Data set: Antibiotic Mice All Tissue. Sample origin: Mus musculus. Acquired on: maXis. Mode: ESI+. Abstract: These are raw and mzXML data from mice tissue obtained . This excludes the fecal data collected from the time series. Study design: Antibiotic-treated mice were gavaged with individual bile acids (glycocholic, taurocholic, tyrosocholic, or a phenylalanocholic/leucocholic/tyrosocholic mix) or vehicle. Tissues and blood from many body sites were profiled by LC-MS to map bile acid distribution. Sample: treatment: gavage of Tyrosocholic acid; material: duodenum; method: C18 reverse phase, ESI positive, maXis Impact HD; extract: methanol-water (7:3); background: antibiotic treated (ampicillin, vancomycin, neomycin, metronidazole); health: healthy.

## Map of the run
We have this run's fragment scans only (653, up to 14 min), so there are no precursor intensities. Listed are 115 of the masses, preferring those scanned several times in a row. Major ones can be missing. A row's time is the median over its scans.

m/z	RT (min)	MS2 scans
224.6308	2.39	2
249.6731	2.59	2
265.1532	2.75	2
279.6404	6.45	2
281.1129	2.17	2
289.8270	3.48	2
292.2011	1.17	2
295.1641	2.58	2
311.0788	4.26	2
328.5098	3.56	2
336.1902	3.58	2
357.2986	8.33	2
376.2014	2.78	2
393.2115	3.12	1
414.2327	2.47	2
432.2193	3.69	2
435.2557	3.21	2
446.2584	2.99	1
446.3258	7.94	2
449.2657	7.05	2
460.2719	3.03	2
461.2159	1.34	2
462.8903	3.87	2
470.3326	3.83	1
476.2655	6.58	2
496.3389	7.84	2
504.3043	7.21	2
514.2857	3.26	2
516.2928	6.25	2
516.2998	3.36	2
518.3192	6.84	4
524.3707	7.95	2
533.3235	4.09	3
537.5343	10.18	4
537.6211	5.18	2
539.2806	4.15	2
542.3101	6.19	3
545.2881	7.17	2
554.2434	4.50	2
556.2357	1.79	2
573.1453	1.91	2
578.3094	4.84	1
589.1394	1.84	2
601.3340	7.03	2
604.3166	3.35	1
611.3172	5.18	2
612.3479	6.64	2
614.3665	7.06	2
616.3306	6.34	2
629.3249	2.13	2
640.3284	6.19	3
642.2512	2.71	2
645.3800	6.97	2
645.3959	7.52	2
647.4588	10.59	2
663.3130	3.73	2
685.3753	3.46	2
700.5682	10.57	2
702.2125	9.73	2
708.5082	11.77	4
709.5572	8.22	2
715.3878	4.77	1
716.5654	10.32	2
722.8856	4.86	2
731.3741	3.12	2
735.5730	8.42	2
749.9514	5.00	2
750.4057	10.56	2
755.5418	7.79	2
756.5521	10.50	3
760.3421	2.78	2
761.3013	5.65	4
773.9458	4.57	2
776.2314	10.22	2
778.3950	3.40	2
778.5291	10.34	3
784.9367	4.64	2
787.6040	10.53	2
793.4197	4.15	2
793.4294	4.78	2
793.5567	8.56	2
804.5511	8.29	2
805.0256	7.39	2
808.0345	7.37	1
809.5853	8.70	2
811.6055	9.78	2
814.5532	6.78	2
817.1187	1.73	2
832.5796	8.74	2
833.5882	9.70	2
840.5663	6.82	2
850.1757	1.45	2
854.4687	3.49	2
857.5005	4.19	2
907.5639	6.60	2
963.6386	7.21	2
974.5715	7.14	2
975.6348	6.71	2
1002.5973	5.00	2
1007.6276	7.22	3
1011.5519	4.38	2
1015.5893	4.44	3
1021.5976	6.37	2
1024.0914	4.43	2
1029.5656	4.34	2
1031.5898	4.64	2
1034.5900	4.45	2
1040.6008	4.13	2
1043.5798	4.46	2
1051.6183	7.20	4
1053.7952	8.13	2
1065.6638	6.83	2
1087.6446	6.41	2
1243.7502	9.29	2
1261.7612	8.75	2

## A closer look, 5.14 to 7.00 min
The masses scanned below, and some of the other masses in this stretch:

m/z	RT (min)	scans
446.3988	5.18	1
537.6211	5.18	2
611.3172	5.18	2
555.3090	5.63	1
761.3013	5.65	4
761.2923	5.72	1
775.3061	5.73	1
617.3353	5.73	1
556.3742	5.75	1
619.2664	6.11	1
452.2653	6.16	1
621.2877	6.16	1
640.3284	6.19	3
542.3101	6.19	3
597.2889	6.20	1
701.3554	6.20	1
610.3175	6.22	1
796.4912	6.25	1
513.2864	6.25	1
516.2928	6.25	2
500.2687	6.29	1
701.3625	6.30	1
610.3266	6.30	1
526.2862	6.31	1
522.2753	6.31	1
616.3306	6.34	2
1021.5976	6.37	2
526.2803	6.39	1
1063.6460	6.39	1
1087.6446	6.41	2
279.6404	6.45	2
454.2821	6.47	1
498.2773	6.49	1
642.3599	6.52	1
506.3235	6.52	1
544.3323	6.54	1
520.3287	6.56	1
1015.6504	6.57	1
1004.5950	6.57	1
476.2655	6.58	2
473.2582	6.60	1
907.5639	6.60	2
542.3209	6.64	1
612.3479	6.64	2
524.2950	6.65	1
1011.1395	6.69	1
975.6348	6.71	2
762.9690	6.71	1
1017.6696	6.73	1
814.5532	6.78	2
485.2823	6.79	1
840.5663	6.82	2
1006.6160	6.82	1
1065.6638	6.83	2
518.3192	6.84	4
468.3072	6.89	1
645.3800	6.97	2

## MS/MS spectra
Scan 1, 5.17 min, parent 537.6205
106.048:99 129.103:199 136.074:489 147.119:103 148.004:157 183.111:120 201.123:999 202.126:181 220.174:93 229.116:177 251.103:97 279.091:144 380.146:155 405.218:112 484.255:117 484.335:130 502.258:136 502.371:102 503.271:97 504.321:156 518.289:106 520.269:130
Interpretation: No confident match or formula.

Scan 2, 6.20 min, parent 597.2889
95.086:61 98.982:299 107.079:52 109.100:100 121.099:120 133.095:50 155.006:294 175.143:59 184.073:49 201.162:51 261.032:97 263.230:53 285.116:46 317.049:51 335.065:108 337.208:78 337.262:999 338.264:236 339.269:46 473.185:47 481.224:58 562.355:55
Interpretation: Fragments with one fitting formula: 109.100 C8H13+, 95.086 C7H11+.

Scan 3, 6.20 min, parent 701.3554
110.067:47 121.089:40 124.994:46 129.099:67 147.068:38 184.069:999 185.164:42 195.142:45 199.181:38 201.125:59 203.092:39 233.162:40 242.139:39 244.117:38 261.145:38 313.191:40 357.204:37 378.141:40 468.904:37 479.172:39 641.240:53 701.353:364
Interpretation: Not annotated.

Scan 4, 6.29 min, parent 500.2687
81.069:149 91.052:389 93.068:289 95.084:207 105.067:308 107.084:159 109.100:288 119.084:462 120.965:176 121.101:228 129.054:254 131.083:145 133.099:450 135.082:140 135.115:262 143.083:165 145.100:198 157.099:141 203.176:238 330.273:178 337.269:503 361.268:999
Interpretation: Fragments with one fitting formula: 121.101 C9H13+, 81.069 C6H9+.

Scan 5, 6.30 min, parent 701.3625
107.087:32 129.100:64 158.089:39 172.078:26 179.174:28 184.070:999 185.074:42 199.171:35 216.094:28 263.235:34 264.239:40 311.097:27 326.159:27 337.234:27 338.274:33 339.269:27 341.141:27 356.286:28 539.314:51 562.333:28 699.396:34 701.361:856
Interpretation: No annotation.

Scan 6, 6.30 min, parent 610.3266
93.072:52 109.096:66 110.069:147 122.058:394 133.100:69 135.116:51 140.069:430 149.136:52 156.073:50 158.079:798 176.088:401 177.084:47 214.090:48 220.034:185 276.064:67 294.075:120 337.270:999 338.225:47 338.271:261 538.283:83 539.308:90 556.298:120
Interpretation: Fragments with one fitting formula: 135.116 C10H15+, 133.100 C10H13+.

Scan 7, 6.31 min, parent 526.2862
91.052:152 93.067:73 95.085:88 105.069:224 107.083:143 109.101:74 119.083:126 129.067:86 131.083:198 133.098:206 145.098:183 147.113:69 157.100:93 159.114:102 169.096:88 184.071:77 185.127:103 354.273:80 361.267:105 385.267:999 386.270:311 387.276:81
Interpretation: Losses from the precursor: C2H8NO4P to 385.267. Fragments with one fitting formula: 157.100 C12H13+, 109.101 C8H13+, 105.069 C8H9+, 95.085 C7H11+.

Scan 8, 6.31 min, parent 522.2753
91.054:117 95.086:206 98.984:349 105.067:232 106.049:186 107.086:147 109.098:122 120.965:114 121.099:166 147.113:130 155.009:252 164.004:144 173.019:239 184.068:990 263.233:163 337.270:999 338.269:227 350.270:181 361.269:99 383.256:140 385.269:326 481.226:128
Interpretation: Fragments with one fitting formula: 107.086 C8H11+, 106.049 C3H8NO3+, 95.086 C7H11+, 91.054 C7H7+.

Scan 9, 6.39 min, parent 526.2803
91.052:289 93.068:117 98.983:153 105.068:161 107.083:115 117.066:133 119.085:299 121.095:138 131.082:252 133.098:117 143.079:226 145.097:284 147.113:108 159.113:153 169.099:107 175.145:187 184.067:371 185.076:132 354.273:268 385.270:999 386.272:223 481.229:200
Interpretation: Fragments with one fitting formula: 119.085 C9H11+.

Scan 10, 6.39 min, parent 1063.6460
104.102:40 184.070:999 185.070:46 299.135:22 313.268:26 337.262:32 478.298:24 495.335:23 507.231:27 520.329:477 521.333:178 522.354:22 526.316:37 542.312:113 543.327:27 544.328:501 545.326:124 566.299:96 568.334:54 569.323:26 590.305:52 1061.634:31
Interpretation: Ion formula probably C52H100N2NaO14P2+. What was isolated is the M+2 isotope of that ion.

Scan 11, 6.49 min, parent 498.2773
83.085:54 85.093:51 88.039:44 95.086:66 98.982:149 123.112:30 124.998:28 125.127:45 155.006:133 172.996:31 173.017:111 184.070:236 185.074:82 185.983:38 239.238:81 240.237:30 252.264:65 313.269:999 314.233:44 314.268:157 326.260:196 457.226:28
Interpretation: Fragments with one fitting formula: 95.086 C7H11+, 83.085 C6H11+.

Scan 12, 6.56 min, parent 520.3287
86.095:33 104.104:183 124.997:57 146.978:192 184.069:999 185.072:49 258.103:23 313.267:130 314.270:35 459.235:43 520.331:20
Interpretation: Ion formula probably C24H50NNaO7P+. What was isolated is the M+2 isotope of that ion. Estimated probability 0.77.

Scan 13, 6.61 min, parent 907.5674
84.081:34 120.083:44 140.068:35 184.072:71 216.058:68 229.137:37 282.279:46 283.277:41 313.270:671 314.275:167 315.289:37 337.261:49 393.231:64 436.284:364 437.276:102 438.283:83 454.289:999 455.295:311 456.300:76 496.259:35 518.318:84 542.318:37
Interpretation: Composition C42H89N2O14P2+; not identified further. Estimated probability 1.00. Class: Glycerophospholipids.
Annotated peaks:
- m/z 184.072 C5H15NO4P+
- m/z 282.279 C18H36NO+
- m/z 438.283 C24H40NO6+

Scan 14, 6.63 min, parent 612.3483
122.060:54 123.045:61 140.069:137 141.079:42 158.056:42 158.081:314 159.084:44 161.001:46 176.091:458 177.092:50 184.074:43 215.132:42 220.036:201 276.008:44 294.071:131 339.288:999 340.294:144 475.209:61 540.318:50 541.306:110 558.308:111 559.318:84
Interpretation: Ion formula probably C28H55NO11P+. Estimated probability 0.71.
Annotated peaks:
- m/z 122.060 C7H8NO+
- m/z 123.045 C7H7O2+
- m/z 140.069 C7H10NO2+
- m/z 158.056 C3H13NO4P+
- m/z 158.081 C7H12NO3+
- m/z 176.091 C7H14NO4+
- m/z 220.036 C7H11NO5P+
- m/z 294.071 C10H17NO7P+
- m/z 339.288 C21H39O3+

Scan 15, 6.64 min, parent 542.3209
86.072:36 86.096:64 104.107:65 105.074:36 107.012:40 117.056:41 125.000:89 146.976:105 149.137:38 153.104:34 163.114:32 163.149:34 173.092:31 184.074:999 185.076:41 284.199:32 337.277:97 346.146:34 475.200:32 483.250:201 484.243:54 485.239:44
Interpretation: Ion formula probably C26H50NNaO7P+. Estimated probability 0.87. Class: Glycerophospholipids.
Annotated peaks:
- m/z 86.096 C5H12N+
- m/z 104.107 C5H14NO+
- m/z 483.250 C23H41NaO7P+ (loss of C3H9N)
- m/z 484.243 C22H40NNaO7P+ (loss of C4H10)

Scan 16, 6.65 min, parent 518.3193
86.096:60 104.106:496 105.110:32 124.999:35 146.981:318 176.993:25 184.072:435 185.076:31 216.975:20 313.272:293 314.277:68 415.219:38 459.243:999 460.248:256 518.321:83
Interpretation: Level 3: C24H50NO7P | [M+Na]+ | LPC 16:0 or isomer. Class: lysophosphatidylcholine.
Annotated peaks:
- m/z 86.096 C5H12N+
- m/z 104.106 C5H14NO+
- m/z 146.981 C2H5NaO4P+
- m/z 176.993 C3H7NaO5P+
- m/z 313.272 C19H37O3+
- m/z 415.219 C19H37NaO6P+
- m/z 459.243 C21H41NaO7P+ (loss of C3H9N)
- m/z 518.321 precursor

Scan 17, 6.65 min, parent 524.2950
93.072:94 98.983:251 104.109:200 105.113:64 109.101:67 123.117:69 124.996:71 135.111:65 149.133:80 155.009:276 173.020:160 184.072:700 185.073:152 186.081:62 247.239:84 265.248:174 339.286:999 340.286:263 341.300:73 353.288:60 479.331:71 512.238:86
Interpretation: A weak lead: LPS 18:1, C24H46NO9P, [M+H]+. Estimated probability 0.60.
Annotated peaks:
- m/z 98.983 H4O4P+
- m/z 109.101 C8H13+
- m/z 123.117 C9H15+
- m/z 149.133 C11H17+
- m/z 155.009 C3H8O5P+
- m/z 173.020 C3H10O6P+
- m/z 184.072 C5H15NO4P+
- m/z 339.286 C21H39O3+

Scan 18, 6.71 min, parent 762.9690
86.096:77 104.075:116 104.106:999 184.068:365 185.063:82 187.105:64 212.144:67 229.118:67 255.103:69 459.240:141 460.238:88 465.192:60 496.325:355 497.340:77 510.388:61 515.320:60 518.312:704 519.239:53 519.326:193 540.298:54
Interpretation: Fragments with one fitting formula: 104.106 C5H14NO+, 86.096 C5H12N+.

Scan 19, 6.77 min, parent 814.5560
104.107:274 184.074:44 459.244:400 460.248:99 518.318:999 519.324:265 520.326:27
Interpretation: Ion formula probably C44H81NO10P+. This scan alone may not settle the call. Estimated probability 0.75.
Annotated peaks:
- m/z 104.107 C5H14NO+
- m/z 519.324 C23H52O10P+

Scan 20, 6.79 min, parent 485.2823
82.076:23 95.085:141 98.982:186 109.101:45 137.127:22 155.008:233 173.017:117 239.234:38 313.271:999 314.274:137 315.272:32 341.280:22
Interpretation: A weak lead: LPG 16:0, C22H45O9P, [M+H]+. Estimated probability 0.68.
Annotated peaks:
- m/z 95.085 C7H11+
- m/z 109.101 C8H13+
- m/z 313.271 C19H37O3+

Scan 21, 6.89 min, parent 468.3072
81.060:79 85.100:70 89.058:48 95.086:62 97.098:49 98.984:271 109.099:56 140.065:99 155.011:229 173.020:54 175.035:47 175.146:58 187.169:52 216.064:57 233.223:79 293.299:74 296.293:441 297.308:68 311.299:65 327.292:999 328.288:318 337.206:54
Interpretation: Composition C22H47NO7P+; not identified further.

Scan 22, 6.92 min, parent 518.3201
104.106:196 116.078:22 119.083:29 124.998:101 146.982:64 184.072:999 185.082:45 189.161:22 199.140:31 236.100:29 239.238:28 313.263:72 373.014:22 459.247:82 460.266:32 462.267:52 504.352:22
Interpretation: Composition C24H50NNaO7P+; not identified further. Estimated probability 1.00. Class: Glycerophospholipids.
Annotated peaks:
- m/z 104.106 C5H14NO+
- m/z 146.982 C2H5NaO4P+
- m/z 459.247 C21H41NaO7P+ (loss of C3H9N)

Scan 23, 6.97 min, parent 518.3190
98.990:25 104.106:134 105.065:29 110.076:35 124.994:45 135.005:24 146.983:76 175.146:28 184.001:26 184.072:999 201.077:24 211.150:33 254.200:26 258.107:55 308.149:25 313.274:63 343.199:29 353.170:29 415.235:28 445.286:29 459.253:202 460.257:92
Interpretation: Composition C24H50NNaO7P+; not identified further. Estimated probability 1.00.
Annotated peaks:
- m/z 104.106 C5H14NO+
- m/z 146.983 C4H4O4P+
- m/z 313.274 C19H37O3+

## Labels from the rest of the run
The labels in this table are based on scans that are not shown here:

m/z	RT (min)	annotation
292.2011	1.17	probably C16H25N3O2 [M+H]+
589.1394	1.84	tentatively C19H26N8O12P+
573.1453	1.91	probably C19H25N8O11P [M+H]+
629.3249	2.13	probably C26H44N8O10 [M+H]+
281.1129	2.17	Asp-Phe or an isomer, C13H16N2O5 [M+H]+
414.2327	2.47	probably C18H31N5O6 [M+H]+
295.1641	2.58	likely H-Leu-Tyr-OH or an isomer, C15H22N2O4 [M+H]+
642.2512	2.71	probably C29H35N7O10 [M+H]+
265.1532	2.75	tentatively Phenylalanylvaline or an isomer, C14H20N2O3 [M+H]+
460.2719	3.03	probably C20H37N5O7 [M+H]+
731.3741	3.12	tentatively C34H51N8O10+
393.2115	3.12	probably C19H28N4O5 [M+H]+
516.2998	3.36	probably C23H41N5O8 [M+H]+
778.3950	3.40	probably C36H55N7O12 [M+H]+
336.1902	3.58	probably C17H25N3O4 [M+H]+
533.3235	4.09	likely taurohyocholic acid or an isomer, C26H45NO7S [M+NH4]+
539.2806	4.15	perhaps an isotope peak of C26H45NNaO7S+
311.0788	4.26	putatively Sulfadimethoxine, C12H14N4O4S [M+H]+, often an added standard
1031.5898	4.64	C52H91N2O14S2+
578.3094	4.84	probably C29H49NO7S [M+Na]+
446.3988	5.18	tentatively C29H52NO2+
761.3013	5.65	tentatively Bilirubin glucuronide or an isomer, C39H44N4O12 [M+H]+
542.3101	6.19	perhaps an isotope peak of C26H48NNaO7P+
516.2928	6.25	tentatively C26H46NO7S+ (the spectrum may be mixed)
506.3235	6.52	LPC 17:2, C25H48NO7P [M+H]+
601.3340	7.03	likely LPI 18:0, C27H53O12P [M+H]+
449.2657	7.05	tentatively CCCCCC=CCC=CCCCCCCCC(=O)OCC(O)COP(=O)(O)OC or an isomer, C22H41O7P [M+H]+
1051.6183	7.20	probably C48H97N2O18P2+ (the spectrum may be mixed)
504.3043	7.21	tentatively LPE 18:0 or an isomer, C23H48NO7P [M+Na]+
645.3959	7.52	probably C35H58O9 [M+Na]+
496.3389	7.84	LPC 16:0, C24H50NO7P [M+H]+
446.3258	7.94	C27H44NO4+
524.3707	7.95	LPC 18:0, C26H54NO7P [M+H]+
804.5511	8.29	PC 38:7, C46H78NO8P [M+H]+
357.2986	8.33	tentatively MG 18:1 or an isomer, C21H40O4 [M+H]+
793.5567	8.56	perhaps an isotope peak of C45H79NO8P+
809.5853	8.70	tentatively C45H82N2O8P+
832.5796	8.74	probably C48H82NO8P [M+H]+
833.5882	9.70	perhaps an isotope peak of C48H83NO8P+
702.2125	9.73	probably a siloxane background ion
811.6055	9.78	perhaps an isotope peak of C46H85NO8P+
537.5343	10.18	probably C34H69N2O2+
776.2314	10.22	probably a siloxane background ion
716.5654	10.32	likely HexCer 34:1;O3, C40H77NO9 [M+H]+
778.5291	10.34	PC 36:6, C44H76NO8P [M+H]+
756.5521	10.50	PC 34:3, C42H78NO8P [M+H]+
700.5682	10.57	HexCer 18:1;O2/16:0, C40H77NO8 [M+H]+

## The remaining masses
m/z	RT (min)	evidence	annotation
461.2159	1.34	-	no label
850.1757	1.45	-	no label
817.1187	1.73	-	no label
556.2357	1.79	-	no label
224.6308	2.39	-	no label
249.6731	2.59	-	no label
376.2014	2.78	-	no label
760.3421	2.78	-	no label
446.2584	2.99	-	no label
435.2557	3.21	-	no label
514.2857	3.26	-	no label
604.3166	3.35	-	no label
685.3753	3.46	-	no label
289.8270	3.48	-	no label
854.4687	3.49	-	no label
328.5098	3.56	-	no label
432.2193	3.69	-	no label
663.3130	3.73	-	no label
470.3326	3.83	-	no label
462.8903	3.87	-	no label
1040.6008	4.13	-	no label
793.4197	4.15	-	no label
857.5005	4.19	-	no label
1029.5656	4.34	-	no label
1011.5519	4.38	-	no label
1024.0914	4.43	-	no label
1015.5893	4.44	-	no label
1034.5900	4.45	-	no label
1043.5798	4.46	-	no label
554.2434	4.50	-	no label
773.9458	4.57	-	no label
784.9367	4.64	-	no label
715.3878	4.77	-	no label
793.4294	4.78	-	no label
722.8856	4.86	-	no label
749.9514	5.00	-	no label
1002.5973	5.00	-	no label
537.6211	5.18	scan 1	no label
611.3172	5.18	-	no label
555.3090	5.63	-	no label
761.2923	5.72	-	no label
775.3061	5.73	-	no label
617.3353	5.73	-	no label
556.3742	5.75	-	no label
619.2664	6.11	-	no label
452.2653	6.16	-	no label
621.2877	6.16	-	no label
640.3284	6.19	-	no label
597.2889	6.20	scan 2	no label
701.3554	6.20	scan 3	no label
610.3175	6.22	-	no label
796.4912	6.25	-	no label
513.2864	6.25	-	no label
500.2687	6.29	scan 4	no label
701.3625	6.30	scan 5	no label
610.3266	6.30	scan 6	no label
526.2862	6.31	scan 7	no label
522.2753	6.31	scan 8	no label
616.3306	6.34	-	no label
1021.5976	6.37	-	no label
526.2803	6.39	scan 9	no label
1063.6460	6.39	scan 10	perhaps an isotope peak of C52H100N2NaO14P2+
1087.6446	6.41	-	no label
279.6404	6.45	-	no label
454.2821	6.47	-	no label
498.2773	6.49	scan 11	no label
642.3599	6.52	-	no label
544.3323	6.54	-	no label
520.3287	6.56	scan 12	perhaps an isotope peak of C24H50NNaO7P+
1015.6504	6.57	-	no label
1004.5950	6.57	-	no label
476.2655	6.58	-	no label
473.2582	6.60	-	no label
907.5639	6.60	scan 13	C42H89N2O14P2+
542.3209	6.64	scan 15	tentatively C26H50NNaO7P+
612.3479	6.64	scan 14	tentatively C28H55NO11P+
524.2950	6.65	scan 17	tentatively LPS 18:1, C24H46NO9P [M+H]+
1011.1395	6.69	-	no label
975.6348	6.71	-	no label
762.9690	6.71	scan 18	no label
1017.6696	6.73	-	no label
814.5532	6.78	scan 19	tentatively C44H81NO10P+
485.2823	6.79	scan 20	tentatively LPG 16:0, C22H45O9P [M+H]+
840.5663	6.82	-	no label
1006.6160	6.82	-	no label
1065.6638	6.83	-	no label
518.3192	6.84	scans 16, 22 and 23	tentatively LPC 16:0 or an isomer, C24H50NO7P [M+Na]+
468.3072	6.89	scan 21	probably C22H47NO7P+
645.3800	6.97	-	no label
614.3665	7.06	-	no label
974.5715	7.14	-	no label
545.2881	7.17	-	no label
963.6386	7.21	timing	probably [2M+H]+ of the molecule that gives 504.3043 (tentatively LPE 18:0 or an isomer)
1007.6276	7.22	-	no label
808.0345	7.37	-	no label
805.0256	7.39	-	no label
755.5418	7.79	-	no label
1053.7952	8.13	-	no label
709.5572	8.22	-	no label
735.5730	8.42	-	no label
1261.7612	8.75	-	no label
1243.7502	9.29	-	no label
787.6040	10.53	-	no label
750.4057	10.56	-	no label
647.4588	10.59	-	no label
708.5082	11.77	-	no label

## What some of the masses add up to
- At 7.21 min, 2 masses probably come from one molecule, tentatively LPE 18:0 or an isomer (C23H48NO7P): 504.3043 [M+Na]+ and 963.6386 [2M+H]+.